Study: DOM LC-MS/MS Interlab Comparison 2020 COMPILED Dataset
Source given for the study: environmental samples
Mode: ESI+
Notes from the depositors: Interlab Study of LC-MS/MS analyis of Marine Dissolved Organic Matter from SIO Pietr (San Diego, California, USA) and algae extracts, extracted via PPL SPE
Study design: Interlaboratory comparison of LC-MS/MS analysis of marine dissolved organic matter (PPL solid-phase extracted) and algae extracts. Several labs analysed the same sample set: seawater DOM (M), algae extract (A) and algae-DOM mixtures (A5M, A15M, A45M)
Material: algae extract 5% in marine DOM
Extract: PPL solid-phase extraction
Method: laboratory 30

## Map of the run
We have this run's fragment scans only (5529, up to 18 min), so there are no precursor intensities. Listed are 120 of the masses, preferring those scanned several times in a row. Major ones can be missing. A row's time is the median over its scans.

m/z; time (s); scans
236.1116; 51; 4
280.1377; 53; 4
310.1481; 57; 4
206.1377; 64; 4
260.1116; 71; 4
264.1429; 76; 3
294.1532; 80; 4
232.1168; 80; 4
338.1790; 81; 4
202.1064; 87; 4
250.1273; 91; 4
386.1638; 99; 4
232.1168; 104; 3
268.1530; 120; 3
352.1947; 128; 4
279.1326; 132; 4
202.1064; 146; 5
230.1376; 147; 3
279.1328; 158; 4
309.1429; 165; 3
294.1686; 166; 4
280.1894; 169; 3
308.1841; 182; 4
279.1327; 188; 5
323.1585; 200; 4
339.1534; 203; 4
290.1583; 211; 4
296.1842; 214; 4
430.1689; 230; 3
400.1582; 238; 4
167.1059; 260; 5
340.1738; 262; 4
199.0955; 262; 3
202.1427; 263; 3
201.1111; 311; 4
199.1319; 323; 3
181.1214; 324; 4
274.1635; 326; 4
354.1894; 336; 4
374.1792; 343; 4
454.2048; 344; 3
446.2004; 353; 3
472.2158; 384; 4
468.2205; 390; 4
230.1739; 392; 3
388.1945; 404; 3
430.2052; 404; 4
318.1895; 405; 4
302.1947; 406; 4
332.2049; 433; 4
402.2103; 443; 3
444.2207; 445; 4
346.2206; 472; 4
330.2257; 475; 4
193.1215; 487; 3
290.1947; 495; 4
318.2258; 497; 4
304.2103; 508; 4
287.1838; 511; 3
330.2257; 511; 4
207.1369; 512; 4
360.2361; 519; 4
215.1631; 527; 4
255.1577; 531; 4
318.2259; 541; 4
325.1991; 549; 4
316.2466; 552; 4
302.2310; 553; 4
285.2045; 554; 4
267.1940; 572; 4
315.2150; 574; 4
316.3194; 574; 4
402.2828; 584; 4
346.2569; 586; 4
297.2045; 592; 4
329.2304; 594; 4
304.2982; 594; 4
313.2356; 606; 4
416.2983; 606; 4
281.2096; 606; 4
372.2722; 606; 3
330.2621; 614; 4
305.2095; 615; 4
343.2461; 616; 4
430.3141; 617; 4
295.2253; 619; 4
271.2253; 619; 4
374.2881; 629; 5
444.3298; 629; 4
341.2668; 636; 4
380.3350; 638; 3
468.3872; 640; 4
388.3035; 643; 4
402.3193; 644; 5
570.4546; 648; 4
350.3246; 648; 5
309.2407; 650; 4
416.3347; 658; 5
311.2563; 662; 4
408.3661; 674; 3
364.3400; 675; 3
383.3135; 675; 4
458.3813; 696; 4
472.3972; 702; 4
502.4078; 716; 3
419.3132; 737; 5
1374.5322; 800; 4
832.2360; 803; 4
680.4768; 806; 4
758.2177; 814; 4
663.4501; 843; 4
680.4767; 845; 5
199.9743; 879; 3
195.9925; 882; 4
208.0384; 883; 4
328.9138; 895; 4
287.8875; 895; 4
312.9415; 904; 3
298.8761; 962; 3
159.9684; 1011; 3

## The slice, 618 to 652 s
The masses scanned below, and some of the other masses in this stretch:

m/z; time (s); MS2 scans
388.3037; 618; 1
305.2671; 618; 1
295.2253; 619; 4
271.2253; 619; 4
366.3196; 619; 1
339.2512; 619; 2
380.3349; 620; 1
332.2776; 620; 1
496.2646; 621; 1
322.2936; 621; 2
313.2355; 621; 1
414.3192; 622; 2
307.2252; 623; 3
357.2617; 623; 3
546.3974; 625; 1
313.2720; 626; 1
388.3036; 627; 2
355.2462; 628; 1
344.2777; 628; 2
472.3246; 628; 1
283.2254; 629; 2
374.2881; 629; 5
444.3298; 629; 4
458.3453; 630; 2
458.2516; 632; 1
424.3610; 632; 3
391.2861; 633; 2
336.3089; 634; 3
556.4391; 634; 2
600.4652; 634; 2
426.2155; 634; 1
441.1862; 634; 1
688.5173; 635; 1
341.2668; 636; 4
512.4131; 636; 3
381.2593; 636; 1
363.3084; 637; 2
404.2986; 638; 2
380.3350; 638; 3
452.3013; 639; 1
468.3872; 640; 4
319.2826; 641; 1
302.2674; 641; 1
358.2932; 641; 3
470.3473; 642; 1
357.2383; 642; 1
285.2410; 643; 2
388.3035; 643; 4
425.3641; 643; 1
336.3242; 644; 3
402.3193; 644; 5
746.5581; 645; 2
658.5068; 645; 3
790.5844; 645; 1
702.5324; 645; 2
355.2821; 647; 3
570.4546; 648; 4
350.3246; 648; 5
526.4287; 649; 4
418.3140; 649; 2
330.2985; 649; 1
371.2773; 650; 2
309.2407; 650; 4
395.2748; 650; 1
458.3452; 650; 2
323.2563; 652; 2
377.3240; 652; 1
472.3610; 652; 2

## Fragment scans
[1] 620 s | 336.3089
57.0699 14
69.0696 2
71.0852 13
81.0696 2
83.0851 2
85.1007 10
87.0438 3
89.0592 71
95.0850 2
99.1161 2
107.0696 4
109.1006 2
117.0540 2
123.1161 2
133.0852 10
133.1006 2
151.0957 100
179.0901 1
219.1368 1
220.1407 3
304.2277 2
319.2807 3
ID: [M+NH4]+ of C18H38O4; a weak lead is Triethylene Glycol Monododecyl Ether, CCCCCCCCCCCCOCCOCCOCCO or something close to it. Confidence 0.70. Likely class: Organooxygen compounds.
Peaks:
57.0699 C4H9+
71.0852 C5H11+
85.1007 C6H13+
151.0957 C6H15O4+ loss of C12H27N

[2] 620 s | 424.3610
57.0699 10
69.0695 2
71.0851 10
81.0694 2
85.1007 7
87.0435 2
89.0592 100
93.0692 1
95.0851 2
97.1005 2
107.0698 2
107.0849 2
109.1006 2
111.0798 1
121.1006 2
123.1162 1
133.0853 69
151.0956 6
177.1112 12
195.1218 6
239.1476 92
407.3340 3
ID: [M+NH4]+ of C22H46O6; probably Laureth-5, CCCCCCCCCCCCOCCOCCOCCOCCOCCO or a near isomer. Confidence 0.79. Likely class: Organooxygen compounds.
Peaks:
57.0699 C4H9+
71.0851 C5H11+
85.1007 C6H13+
151.0956 C6H15O4+
195.1218 C8H19O5+
239.1476 C10H23O6+ loss of C12H27N

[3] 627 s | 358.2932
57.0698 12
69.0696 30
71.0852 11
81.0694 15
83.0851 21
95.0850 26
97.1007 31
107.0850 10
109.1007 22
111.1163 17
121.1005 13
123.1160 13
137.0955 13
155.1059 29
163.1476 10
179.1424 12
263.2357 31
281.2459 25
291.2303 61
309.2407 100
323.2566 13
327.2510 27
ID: C20H40NO4+; most likely C20H36O4 as [M+NH4]+. No structure assigned. Confidence 0.99.
Peaks:
57.0698 C4H9+
69.0696 C5H9+
71.0852 C5H11+
81.0694 C6H9+
83.0851 C6H11+
95.0850 C7H11+
97.1007 C7H13+
107.0850 C8H11+
109.1007 C8H13+
111.1163 C8H15+
121.1005 C9H13+
123.1160 C9H15+
137.0955 C9H13O+
155.1059 C9H15O2+
163.1476 C12H19+
179.1424 C12H19O+
263.2357 C18H31O+
281.2459 C18H33O2+ loss of C2H7NO2
291.2303 C19H31O2+
309.2407 C19H33O3+
323.2566 C20H35O3+ loss of H2O + NH3
327.2510 C19H35O4+ loss of CH5N

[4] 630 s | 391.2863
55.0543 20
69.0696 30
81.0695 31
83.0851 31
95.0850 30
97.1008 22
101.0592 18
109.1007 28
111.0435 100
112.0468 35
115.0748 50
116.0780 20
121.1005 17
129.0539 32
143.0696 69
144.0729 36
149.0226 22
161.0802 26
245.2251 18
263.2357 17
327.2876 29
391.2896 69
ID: Best ion formula, uncertain: C20H40NO6+. The selected precursor is its M+1 isotope peak. Confidence 0.61.

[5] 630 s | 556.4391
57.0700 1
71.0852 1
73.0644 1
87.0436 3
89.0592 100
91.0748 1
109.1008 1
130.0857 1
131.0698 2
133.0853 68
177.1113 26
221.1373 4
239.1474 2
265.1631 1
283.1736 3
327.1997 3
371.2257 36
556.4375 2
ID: [M+NH4]+ of C28H58O9; probably Octaethylene glycol monododecyl ether, CCCCCCCCCCCCOCCOCCOCCOCCOCCOCCOCCOCCO or a near isomer. Confidence 0.75. Likely class: Organooxygen compounds.
Peaks:
89.0592 C4H9O2+
133.0853 C6H13O3+
177.1113 C8H17O4+
221.1373 C10H21O5+
371.2257 C16H35O9+ loss of C12H27N
556.4375 C28H62NO9+ precursor

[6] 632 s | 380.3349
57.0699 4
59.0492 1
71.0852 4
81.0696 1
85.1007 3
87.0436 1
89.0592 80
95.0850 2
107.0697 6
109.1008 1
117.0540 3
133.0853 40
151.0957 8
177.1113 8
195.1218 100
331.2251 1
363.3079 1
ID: [M+NH4]+ of C20H42O5; a weak lead is 3,6,9,12-Tetraoxatetracosan-1-ol, CCCCCCCCCCCCOCCOCCOCCOCCO or something close to it. Confidence 0.69.
Peaks:
107.0697 C4H11O3+
151.0957 C6H15O4+
195.1218 C8H19O5+ loss of C12H27N

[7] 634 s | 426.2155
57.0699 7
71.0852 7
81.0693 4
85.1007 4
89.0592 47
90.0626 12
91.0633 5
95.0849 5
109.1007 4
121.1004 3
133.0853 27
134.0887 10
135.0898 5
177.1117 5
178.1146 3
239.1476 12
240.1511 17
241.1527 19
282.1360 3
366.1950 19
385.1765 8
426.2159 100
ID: Neutral losses: C2H4O2 to 366.1950. Small ions: 133.0853 C6H13O3+, 121.1004 C9H13+, 109.1007 C8H13+, 95.0849 C7H11+, 89.0592 C4H9O2+, 85.1007 C6H13+, 81.0693 C6H9+, 71.0852 C5H11+, 57.0699 C4H9+. Possible markers: 133.0853 (polyethylene glycol unit), 89.0592 (polyethylene glycol unit). No formula scored well. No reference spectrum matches.

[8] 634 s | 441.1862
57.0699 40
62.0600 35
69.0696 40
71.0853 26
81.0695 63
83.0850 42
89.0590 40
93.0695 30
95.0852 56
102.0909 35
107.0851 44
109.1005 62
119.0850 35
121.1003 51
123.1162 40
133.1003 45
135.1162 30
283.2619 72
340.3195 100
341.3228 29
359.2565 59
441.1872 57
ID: Small ions: 135.1162 C10H15+, 133.1003 C10H13+, 123.1162 C9H15+, 121.1003 C9H13+, 119.0850 C9H11+, 109.1005 C8H13+, 107.0851 C8H11+, 102.0909 C5H12NO+, 95.0852 C7H11+, 93.0695 C7H9+, 89.0590 C4H9O2+, 83.0850 C6H11+, 81.0695 C6H9+, 71.0853 C5H11+, 69.0696 C5H9+, 62.0600 C2H8NO+, 57.0699 C4H9+. Possible markers: 89.0590 (polyethylene glycol unit). No formula scored well. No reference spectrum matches.

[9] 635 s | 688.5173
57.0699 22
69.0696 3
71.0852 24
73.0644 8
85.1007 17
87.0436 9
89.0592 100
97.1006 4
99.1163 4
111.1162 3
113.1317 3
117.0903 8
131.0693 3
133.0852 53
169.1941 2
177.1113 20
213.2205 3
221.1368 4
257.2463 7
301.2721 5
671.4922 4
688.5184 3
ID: [M+NH4]+ of C34H70O12; a weak lead is CCCCCCCCCCCCOCCOCCOCCOCCOCCOCCOCCOCCOCCOCCOCCO or something close to it. Confidence 0.57. Likely class: Organooxygen compounds.
Peaks:
57.0699 C4H9+
71.0852 C5H11+
73.0644 C4H9O+
85.1007 C6H13+
87.0436 C4H7O2+
89.0592 C4H9O2+
97.1006 C7H13+
117.0903 C6H13O2+
133.0852 C6H13O3+
177.1113 C8H17O4+
221.1368 C10H21O5+
257.2463 C16H33O2+
301.2721 C18H37O3+
671.4922 C34H71O12+ loss of NH3
688.5184 C34H74NO12+ precursor

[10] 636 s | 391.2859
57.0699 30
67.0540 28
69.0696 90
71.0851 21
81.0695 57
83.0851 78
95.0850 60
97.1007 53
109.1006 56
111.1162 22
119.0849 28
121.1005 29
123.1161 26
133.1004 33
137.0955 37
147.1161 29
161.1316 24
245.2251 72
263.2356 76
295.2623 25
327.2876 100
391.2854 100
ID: Small ions: 161.1316 C12H17+, 147.1161 C11H15+, 137.0955 C9H13O+, 133.1004 C10H13+, 123.1161 C9H15+, 121.1005 C9H13+, 119.0849 C9H11+, 111.1162 C8H15+, 109.1006 C8H13+, 97.1007 C7H13+, 95.0850 C7H11+, 83.0851 C6H11+, 81.0695 C6H9+, 71.0851 C5H11+, 69.0696 C5H9+, 67.0540 C5H7+, 57.0699 C4H9+. Candidate ion formulas, none certain: C21H43O4S+, score 0.47. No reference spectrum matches.

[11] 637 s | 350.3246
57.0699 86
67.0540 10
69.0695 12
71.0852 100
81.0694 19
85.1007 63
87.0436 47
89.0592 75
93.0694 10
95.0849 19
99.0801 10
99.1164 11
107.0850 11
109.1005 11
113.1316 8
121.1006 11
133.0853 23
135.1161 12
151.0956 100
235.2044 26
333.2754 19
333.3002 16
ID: [M+NH4]+ of C19H40O4; a weak lead is 2-[2-(2-tridecoxyethoxy)ethoxy]ethanol, CCCCCCCCCCCCCOCCOCCOCCO or something close to it. Confidence 0.52. Likely class: Organooxygen compounds.
Peaks:
57.0699 C4H9+
67.0540 C5H7+
69.0695 C5H9+
71.0852 C5H11+
81.0694 C6H9+
85.1007 C6H13+
87.0436 C4H7O2+
93.0694 C7H9+
95.0849 C7H11+
99.0801 C6H11O+
99.1164 C7H15+
107.0850 C8H11+
109.1005 C8H13+
113.1316 C8H17+
121.1006 C9H13+
135.1161 C10H15+
151.0956 C6H15O4+ loss of C13H29N
Chance of each structure for C19H40O4 [M+NH4]+:
2-[2-(2-tridecoxyethoxy)ethoxy]ethanol, CCCCCCCCCCCCCOCCOCCOCCO (0.41)
2-[2-[2-(11-methyldodecoxy)ethoxy]ethoxy]ethanol, CC(C)CCCCCCCCCCOCCOCCOCCO (0.04)
other (0.55)

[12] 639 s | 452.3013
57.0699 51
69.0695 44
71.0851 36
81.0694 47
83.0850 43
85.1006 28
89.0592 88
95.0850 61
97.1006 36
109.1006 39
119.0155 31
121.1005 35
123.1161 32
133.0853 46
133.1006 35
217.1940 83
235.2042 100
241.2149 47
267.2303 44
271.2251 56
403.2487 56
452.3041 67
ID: C22H46NO6S+; most likely C22H42O6S as [M+NH4]+. No structure assigned. Confidence 0.82.
Peaks:
57.0699 C4H9+
69.0695 C5H9+
71.0851 C5H11+
81.0694 C6H9+
83.0850 C6H11+
85.1006 C6H13+
95.0850 C7H11+
97.1006 C7H13+
109.1006 C8H13+
119.0155 C4H7O2S+
121.1005 C9H13+
123.1161 C9H15+
133.1006 C10H13+
217.1940 C16H25+
235.2042 C16H27O+
241.2149 C15H29O2+
267.2303 C17H31O2+
271.2251 C16H31O3+ loss of C6H15NO3S
403.2487 C21H39O5S+
452.3041 C22H46NO6S+ precursor

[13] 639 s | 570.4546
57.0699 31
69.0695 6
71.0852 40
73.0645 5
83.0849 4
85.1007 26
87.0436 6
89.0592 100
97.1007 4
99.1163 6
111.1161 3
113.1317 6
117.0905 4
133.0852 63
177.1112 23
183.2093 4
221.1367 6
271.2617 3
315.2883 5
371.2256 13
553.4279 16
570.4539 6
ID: [M+NH4]+ of C29H60O9; a weak lead is CCCCCCCCCCCCCOCCOCCOCCOCCOCCOCCOCCOCCO or something close to it. Confidence 0.52. Likely class: Organooxygen compounds.
Peaks:
57.0699 C4H9+
69.0695 C5H9+
71.0852 C5H11+
73.0645 C4H9O+
85.1007 C6H13+
87.0436 C4H7O2+
89.0592 C4H9O2+
99.1163 C7H15+
113.1317 C8H17+
117.0905 C6H13O2+
133.0852 C6H13O3+
177.1112 C8H17O4+
221.1367 C10H21O5+
371.2256 C16H35O9+ loss of C13H29N
553.4279 C29H61O9+ loss of NH3
570.4539 C29H64NO9+ precursor
Chance of each structure for C29H60O9 [M+NH4]+:
CCCCCCCCCCCCCOCCOCCOCCOCCOCCOCCOCCOCCO (0.41)
CC(C)CCCCCCCCCCOCCOCCOCCOCCOCCOCCOCCOCCO (0.10)
other (0.49)

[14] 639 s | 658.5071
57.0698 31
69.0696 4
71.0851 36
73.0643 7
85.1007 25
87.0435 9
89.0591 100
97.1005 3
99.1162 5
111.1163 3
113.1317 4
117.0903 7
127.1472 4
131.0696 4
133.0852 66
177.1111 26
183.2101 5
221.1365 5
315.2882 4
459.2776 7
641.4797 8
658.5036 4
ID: [M+NH4]+ of C33H68O11; a weak lead is C13-Alcohol-10-ethoxylate, CCCCCCCCCCCCCOCCOCCOCCOCCOCCOCCOCCOCCOCCOCCO or something close to it. Confidence 0.53. Likely class: Organooxygen compounds.
Peaks:
57.0698 C4H9+
69.0696 C5H9+
71.0851 C5H11+
73.0643 C4H9O+
85.1007 C6H13+
87.0435 C4H7O2+
89.0591 C4H9O2+
99.1162 C7H15+
113.1317 C8H17+
117.0903 C6H13O2+
133.0852 C6H13O3+
177.1111 C8H17O4+
183.2101 C13H27+
221.1365 C10H21O5+
459.2776 C20H43O11+ loss of C13H29N
641.4797 C33H69O11+ loss of NH3
658.5036 C33H72NO11+ precursor
Chance of each structure for C33H68O11 [M+NH4]+:
C13-Alcohol-10-ethoxylate, CCCCCCCCCCCCCOCCOCCOCCOCCOCCOCCOCCOCCOCCOCCO (0.38)
CC(C)CCCCCCCCCCOCCOCCOCCOCCOCCOCCOCCOCCOCCOCCO (0.04)
other (0.58)

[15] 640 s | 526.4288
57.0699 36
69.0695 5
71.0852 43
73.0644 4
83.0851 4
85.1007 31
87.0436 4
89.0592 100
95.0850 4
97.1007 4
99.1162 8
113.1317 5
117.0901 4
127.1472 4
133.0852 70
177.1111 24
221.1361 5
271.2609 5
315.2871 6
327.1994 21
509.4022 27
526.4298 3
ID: [M+NH4]+ of C27H56O8; a weak lead is CCCCCCCCCCCCCOCCOCCOCCOCCOCCOCCOCCO or something close to it. Confidence 0.68. Likely class: Organooxygen compounds.
Peaks:
57.0699 C4H9+
69.0695 C5H9+
71.0852 C5H11+
73.0644 C4H9O+
83.0851 C6H11+
85.1007 C6H13+
87.0436 C4H7O2+
99.1162 C7H15+
113.1317 C8H17+
117.0901 C6H13O2+
271.2609 C17H35O2+
327.1994 C14H31O8+ loss of C13H29N
509.4022 C27H57O8+ loss of NH3
526.4298 C27H60NO8+ precursor

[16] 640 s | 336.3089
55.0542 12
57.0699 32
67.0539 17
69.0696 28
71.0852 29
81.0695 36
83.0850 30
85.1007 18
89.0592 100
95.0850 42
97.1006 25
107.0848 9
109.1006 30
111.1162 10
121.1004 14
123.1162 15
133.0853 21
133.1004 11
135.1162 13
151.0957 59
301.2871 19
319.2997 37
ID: [M+NH4]+ of C18H38O4; probably Triethylene Glycol Monododecyl Ether, CCCCCCCCCCCCOCCOCCOCCO or a near isomer. Confidence 0.76.
Peaks:
55.0542 C4H7+
57.0699 C4H9+
67.0539 C5H7+
69.0696 C5H9+
71.0852 C5H11+
81.0695 C6H9+
83.0850 C6H11+
85.1007 C6H13+
95.0850 C7H11+
97.1006 C7H13+
107.0848 C8H11+
109.1006 C8H13+
111.1162 C8H15+
121.1004 C9H13+
123.1162 C9H15+
133.1004 C10H13+
135.1162 C10H15+
151.0957 C6H15O4+ loss of C12H27N

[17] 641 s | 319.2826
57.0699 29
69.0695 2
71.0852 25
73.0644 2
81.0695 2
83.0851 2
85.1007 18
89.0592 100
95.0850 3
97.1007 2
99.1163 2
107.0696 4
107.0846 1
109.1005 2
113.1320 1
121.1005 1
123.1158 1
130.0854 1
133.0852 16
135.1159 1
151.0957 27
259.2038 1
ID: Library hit: Triethylene Glycol Monododecyl Ether; C18H38O4; [M+H]+; CCCCCCCCCCCCOCCOCCOCCO. Chain, branch and double-bond positions are not determined.
Peaks:
57.0699 C4H9+
71.0852 C5H11+
73.0644 C4H9O+
85.1007 C6H13+
97.1007 C7H13+
99.1163 C7H15+
107.0696 C4H11O3+
151.0957 C6H15O4+ loss of C12H24

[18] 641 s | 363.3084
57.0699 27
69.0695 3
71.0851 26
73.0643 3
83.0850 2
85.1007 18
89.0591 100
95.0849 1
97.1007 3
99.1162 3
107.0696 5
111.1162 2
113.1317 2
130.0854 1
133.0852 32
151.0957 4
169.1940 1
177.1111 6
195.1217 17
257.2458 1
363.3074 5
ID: Appears at about the same time as scan 6, and the two masses fit one molecule, C20H42O5, as [M+NH4]+ there and [M+H]+ here. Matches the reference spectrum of 3,6,9,12-Tetraoxatetracosan-1-ol. Formula C20H42O5, ion [M+H]+, structure CCCCCCCCCCCCOCCOCCOCCOCCO. Chain, branch and double-bond positions are not determined.
Peaks:
57.0699 C4H9+
69.0695 C5H9+
71.0851 C5H11+
73.0643 C4H9O+
83.0850 C6H11+
85.1007 C6H13+
97.1007 C7H13+
99.1162 C7H15+
107.0696 C4H11O3+
111.1162 C8H15+
113.1317 C8H17+
151.0957 C6H15O4+
169.1940 C12H25+ loss of C8H18O5
195.1217 C8H19O5+ loss of C12H24
257.2458 C16H33O2+ loss of C4H10O3
363.3074 C20H43O5+ precursor

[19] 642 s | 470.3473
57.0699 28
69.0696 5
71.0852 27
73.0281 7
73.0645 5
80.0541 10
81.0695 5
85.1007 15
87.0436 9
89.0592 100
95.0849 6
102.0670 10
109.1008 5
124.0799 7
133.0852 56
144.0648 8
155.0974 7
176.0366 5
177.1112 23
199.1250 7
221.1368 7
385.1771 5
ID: Small ions: 144.0648 C6H10NO3+, 133.0852 C6H13O3+, 109.1008 C8H13+, 95.0849 C7H11+, 89.0592 C4H9O2+, 87.0436 C4H7O2+, 85.1007 C6H13+, 73.0645 C4H9O+, 73.0281 C3H5O2+, 71.0852 C5H11+, 57.0699 C4H9+. Possible markers: 133.0852 (polyethylene glycol unit), 89.0592 (polyethylene glycol unit). No formula scored well. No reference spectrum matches.

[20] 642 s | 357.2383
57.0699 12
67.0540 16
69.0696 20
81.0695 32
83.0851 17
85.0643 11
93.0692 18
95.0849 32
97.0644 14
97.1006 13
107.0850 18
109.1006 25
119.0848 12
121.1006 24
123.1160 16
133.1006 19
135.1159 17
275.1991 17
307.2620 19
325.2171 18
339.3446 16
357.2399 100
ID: Appears at about the same time as scan 17, and together they fit one molecule, C18H38O4, as [M+H]+ there and [M+K]+ here. Without that clue: C21H34NaO3+; most likely C21H34O3 as [M+Na]+. No structure assigned. Confidence 0.75.
Peaks:
57.0699 C4H9+
67.0540 C5H7+
69.0696 C5H9+
81.0695 C6H9+
83.0851 C6H11+
85.0643 C5H9O+
93.0692 C7H9+
95.0849 C7H11+
97.0644 C6H9O+
97.1006 C7H13+
107.0850 C8H11+
109.1006 C8H13+
119.0848 C9H11+
121.1006 C9H13+
123.1160 C9H15+
133.1006 C10H13+
135.1159 C10H15+
275.1991 C18H27O2+ loss of C3H7NaO
357.2399 C21H34NaO3+ precursor

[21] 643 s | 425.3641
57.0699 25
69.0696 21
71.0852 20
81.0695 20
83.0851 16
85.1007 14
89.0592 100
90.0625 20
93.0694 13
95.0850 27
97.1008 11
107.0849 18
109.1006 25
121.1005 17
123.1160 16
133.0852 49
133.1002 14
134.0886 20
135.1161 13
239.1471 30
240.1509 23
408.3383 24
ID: [M+NH4]+ of C22H46O6; probably Laureth-5, CCCCCCCCCCCCOCCOCCOCCOCCOCCO or a near isomer. Confidence 0.72. Likely class: Organooxygen compounds. The selected precursor is its M+1 isotope peak.

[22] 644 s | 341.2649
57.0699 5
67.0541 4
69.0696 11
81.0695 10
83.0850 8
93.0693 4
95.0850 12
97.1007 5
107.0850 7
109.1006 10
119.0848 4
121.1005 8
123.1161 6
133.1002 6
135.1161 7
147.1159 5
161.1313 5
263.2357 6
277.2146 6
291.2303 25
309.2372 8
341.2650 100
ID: C18H38NaO4+; most likely C18H38O4 as [M+Na]+. No structure assigned. Another ion of the same compound would help confirm this. Confidence 0.90.
Peaks:
57.0699 C4H9+
67.0541 C5H7+
69.0696 C5H9+
81.0695 C6H9+
83.0850 C6H11+
93.0693 C7H9+
95.0850 C7H11+
97.1007 C7H13+
107.0850 C8H11+
109.1006 C8H13+
119.0848 C9H11+
121.1005 C9H13+
123.1161 C9H15+
133.1002 C10H13+
135.1161 C10H15+
147.1159 C11H15+
161.1313 C12H17+
263.2357 C18H31O+
341.2650 C18H38NaO4+ precursor

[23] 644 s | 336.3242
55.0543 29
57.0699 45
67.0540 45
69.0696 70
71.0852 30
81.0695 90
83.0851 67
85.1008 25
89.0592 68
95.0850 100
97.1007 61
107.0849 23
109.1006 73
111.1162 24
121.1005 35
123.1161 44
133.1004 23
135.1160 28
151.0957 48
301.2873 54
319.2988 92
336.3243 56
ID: A weak lead: FA 22:2 amide, C22H41NO, [M+H]+. Confidence 0.61.
Peaks:
55.0543 C4H7+
57.0699 C4H9+
67.0540 C5H7+
69.0696 C5H9+
71.0852 C5H11+
81.0695 C6H9+
83.0851 C6H11+
85.1008 C6H13+
95.0850 C7H11+
97.1007 C7H13+
107.0849 C8H11+
109.1006 C8H13+
111.1162 C8H15+
121.1005 C9H13+
123.1161 C9H15+
133.1004 C10H13+
135.1160 C10H15+
301.2873 C22H37+ loss of H2O + NH3
319.2988 C22H39O+ loss of NH3
336.3243 C22H42NO+ precursor

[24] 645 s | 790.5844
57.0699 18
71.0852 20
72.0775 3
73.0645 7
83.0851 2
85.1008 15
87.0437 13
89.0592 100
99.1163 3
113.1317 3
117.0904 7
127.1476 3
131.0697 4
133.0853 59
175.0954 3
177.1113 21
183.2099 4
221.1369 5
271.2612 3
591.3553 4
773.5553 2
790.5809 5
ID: C39H84NO14+; most likely C39H80O14 as [M+NH4]+. No structure assigned. Confidence 0.89. Likely class: Organooxygen compounds.
Peaks:
57.0699 C4H9+
71.0852 C5H11+
73.0645 C4H9O+
85.1008 C6H13+
87.0437 C4H7O2+
89.0592 C4H9O2+
117.0904 C6H13O2+
131.0697 C6H11O3+
133.0853 C6H13O3+
177.1113 C8H17O4+
221.1369 C10H21O5+
591.3553 C26H55O14+ loss of C13H29N
790.5809 C39H84NO14+ precursor
Chance of each structure for C39H80O14 [M+NH4]+:
CCCCCCCCCCCCCOCCOCCOCCOCCOCCOCCOCCOCCOCCOCCOCCOCCOCCO (0.26)
CC(C)CCCCCCCCCCOCCOCCOCCOCCOCCOCCOCCOCCOCCOCCOCCOCCOCCO (0.05)
other (0.69)

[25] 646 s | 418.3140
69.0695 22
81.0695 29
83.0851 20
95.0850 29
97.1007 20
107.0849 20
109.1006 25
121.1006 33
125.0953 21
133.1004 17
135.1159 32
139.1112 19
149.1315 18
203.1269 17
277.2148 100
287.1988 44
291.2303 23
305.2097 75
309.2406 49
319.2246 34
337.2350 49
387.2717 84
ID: C22H44NO6+; most likely C22H40O6 as [M+NH4]+. No structure assigned. This scan alone may not settle the call. Confidence 0.90.
Peaks:
69.0695 C5H9+
81.0695 C6H9+
83.0851 C6H11+
95.0850 C7H11+
97.1007 C7H13+
107.0849 C8H11+
109.1006 C8H13+
121.1006 C9H13+
125.0953 C8H13O+
133.1004 C10H13+
135.1159 C10H15+
139.1112 C9H15O+
149.1315 C11H17+
203.1269 C10H19O4+
287.1988 C19H27O2+
291.2303 C19H31O2+
305.2097 C19H29O3+
309.2406 C19H33O3+
319.2246 C20H31O3+
337.2350 C20H33O4+
387.2717 C21H39O6+ loss of CH5N

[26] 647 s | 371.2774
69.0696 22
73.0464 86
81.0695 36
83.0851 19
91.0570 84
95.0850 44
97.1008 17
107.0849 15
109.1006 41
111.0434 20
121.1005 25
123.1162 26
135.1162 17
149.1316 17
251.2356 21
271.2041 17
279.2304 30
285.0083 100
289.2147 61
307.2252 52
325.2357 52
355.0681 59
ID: C21H39O5+; most likely C21H38O5 as [M+H]+. No structure assigned. This scan alone may not settle the call. Confidence 0.84.
Peaks:
69.0696 C5H9+
81.0695 C6H9+
83.0851 C6H11+
95.0850 C7H11+
97.1008 C7H13+
107.0849 C8H11+
109.1006 C8H13+
111.0434 C6H7O2+
121.1005 C9H13+
123.1162 C9H15+
135.1162 C10H15+
149.1316 C11H17+
251.2356 C17H31O+ loss of C4H8O4
271.2041 C19H27O+
279.2304 C18H31O2+ loss of C3H8O3
289.2147 C19H29O2+
307.2252 C19H31O3+
325.2357 C19H33O4+ loss of C2H6O

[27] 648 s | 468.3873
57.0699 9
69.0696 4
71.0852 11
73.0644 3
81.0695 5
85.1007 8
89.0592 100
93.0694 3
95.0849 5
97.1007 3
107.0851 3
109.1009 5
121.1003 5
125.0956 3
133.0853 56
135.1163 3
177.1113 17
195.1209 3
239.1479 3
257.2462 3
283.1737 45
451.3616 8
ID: C24H54NO7+; most likely C24H50O7 as [M+NH4]+. No structure assigned. Confidence 0.80. Likely class: Organooxygen compounds.
Peaks:
57.0699 C4H9+
69.0696 C5H9+
71.0852 C5H11+
81.0695 C6H9+
85.1007 C6H13+
95.0849 C7H11+
109.1009 C8H13+
121.1003 C9H13+
283.1737 C12H27O7+ loss of C12H27N
451.3616 C24H51O7+ loss of NH3
Chance of each structure for C24H50O7 [M+NH4]+:
Hexaethylene glycol monododecyl ether, CCCCCCCCCCCCOCCOCCOCCOCCOCCOCCO (0.38)
CCCCCCCCCCC(C)OCCOCCOCCOCCOCCOCCO (in silico) (0.05)
other (0.57)

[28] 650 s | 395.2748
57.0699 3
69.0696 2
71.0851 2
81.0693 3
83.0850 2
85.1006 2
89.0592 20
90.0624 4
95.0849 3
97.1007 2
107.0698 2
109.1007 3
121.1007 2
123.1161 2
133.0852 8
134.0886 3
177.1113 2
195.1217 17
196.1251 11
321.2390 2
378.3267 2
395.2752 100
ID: A weak lead: MG 18:1;O, C21H40O5, [M+Na]+. Confidence 0.54.
Peaks:
57.0699 C4H9+
69.0696 C5H9+
71.0851 C5H11+
81.0693 C6H9+
83.0850 C6H11+
85.1006 C6H13+
95.0849 C7H11+
97.1007 C7H13+
107.0698 C4H11O3+
109.1007 C8H13+
121.1007 C9H13+
123.1161 C9H15+
195.1217 C8H19O5+
321.2390 C18H34NaO3+ loss of C3H6O2
395.2752 C21H40NaO5+ precursor

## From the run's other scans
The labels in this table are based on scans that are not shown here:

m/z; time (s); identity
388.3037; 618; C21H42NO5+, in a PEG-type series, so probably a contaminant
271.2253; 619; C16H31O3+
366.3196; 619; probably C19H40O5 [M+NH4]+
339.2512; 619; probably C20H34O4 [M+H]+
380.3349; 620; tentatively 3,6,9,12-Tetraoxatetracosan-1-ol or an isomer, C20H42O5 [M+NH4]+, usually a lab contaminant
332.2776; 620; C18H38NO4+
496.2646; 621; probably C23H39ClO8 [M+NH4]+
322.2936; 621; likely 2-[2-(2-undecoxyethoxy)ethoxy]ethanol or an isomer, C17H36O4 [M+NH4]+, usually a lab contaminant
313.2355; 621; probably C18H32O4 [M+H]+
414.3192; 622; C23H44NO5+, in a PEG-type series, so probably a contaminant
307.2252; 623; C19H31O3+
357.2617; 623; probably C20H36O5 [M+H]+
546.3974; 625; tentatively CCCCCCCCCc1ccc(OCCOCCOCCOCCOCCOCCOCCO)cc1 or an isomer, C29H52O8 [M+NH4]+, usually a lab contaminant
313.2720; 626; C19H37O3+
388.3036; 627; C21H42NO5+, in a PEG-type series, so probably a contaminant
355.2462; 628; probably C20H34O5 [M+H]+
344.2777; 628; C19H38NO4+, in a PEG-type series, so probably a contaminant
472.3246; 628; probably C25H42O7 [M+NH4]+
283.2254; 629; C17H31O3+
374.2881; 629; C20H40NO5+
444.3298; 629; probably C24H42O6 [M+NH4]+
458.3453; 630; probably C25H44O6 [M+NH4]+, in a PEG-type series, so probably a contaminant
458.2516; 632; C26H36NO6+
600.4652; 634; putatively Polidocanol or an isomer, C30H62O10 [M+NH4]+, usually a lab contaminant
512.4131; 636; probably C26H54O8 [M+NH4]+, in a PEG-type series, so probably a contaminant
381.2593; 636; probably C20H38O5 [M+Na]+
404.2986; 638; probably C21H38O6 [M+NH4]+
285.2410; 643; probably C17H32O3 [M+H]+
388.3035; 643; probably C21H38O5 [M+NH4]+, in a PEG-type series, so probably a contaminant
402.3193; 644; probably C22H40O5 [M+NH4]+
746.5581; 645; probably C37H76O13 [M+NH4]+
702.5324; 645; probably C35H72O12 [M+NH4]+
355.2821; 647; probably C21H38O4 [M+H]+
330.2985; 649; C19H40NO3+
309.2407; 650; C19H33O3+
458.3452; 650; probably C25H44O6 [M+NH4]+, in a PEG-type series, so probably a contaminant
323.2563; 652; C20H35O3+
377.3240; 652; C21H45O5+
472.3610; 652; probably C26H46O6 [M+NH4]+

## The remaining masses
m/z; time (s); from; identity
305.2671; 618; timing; probably [M+H]+ of the molecule that gives 322.2936 (likely 2-[2-(2-undecoxyethoxy)ethoxy]ethanol or an isomer), usually a lab contaminant
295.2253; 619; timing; probably [M+H-H2O]+ of the molecule that gives 313.2355 (C18H32O4)
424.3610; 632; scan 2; likely Laureth-5 or an isomer, C22H46O6 [M+NH4]+, usually a lab contaminant
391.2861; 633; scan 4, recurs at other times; perhaps an isotope peak of C20H40NO6+ (perhaps background, or a peak's tail)
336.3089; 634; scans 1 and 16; likely Triethylene Glycol Monododecyl Ether or an isomer, C18H38O4 [M+NH4]+, usually a lab contaminant
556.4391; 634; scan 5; likely Octaethylene glycol monododecyl ether or an isomer, C28H58O9 [M+NH4]+, usually a lab contaminant
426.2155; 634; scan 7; unknown
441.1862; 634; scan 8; unknown
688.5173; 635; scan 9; tentatively CCCCCCCCCCCCOCCOCCOCCOCCOCCOCCOCCOCCOCCOCCOCCO or an isomer, C34H70O12 [M+NH4]+, usually a lab contaminant
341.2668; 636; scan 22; probably C18H38O4 [M+Na]+
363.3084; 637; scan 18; putatively 3,6,9,12-Tetraoxatetracosan-1-ol or an isomer, C20H42O5 [M+H]+, usually a lab contaminant
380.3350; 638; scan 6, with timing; probably [M+NH4]+ of the molecule that gives 363.3084 (putatively 3,6,9,12-Tetraoxatetracosan-1-ol or an isomer), usually a lab contaminant
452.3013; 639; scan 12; probably C22H42O6S [M+NH4]+
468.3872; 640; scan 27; probably C24H50O7 [M+NH4]+, in a PEG-type series, so probably a contaminant
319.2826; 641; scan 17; putatively Triethylene Glycol Monododecyl Ether or an isomer, C18H38O4 [M+H]+, usually a lab contaminant
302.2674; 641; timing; probably [M+NH4]+ of the molecule that gives 285.2410 (C17H32O3)
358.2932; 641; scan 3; probably C20H36O4 [M+NH4]+
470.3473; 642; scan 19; unknown
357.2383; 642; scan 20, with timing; probably C21H34O3 [M+Na]+, though it may just be [M+K]+ of the molecule that gives 319.2826 (putatively Triethylene Glycol Monododecyl Ether or an isomer), usually a lab contaminant
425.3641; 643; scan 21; perhaps an isotope peak of C22H50NO6+
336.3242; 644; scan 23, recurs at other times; tentatively FA 22:2 amide, C22H41NO [M+H]+, usually a lab contaminant (perhaps background, or a peak's tail)
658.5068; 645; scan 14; tentatively C13-Alcohol-10-ethoxylate or an isomer, C33H68O11 [M+NH4]+, usually a lab contaminant
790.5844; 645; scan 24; probably C39H80O14 [M+NH4]+
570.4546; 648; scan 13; tentatively CCCCCCCCCCCCCOCCOCCOCCOCCOCCOCCOCCOCCO or an isomer, C29H60O9 [M+NH4]+, usually a lab contaminant
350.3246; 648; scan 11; tentatively 2-[2-(2-tridecoxyethoxy)ethoxy]ethanol or an isomer, C19H40O4 [M+NH4]+, usually a lab contaminant
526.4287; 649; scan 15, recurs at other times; tentatively CCCCCCCCCCCCCOCCOCCOCCOCCOCCOCCOCCO or an isomer, C27H56O8 [M+NH4]+, usually a lab contaminant (perhaps background, or a peak's tail)
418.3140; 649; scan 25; probably C22H40O6 [M+NH4]+
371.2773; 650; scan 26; probably C21H38O5 [M+H]+
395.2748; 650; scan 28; tentatively MG 18:1;O, C21H40O5 [M+Na]+

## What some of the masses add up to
- At 621 s, 2 masses probably come from one molecule, likely 2-[2-(2-undecoxyethoxy)ethoxy]ethanol or an isomer (C17H36O4), usually a lab contaminant: 322.2936 [M+NH4]+ and 305.2671 [M+H]+.
- At 621 s, 2 masses probably come from one molecule, C18H32O4: 313.2355 [M+H]+ and 295.2253 [M+H-H2O]+.
- At 637 s, 2 masses probably come from one molecule, putatively 3,6,9,12-Tetraoxatetracosan-1-ol or an isomer (C20H42O5), usually a lab contaminant: 363.3084 [M+H]+ and 380.3350 [M+NH4]+.
- At 643 s, 2 masses probably come from one molecule, C17H32O3: 285.2410 [M+H]+ and 302.2674 [M+NH4]+.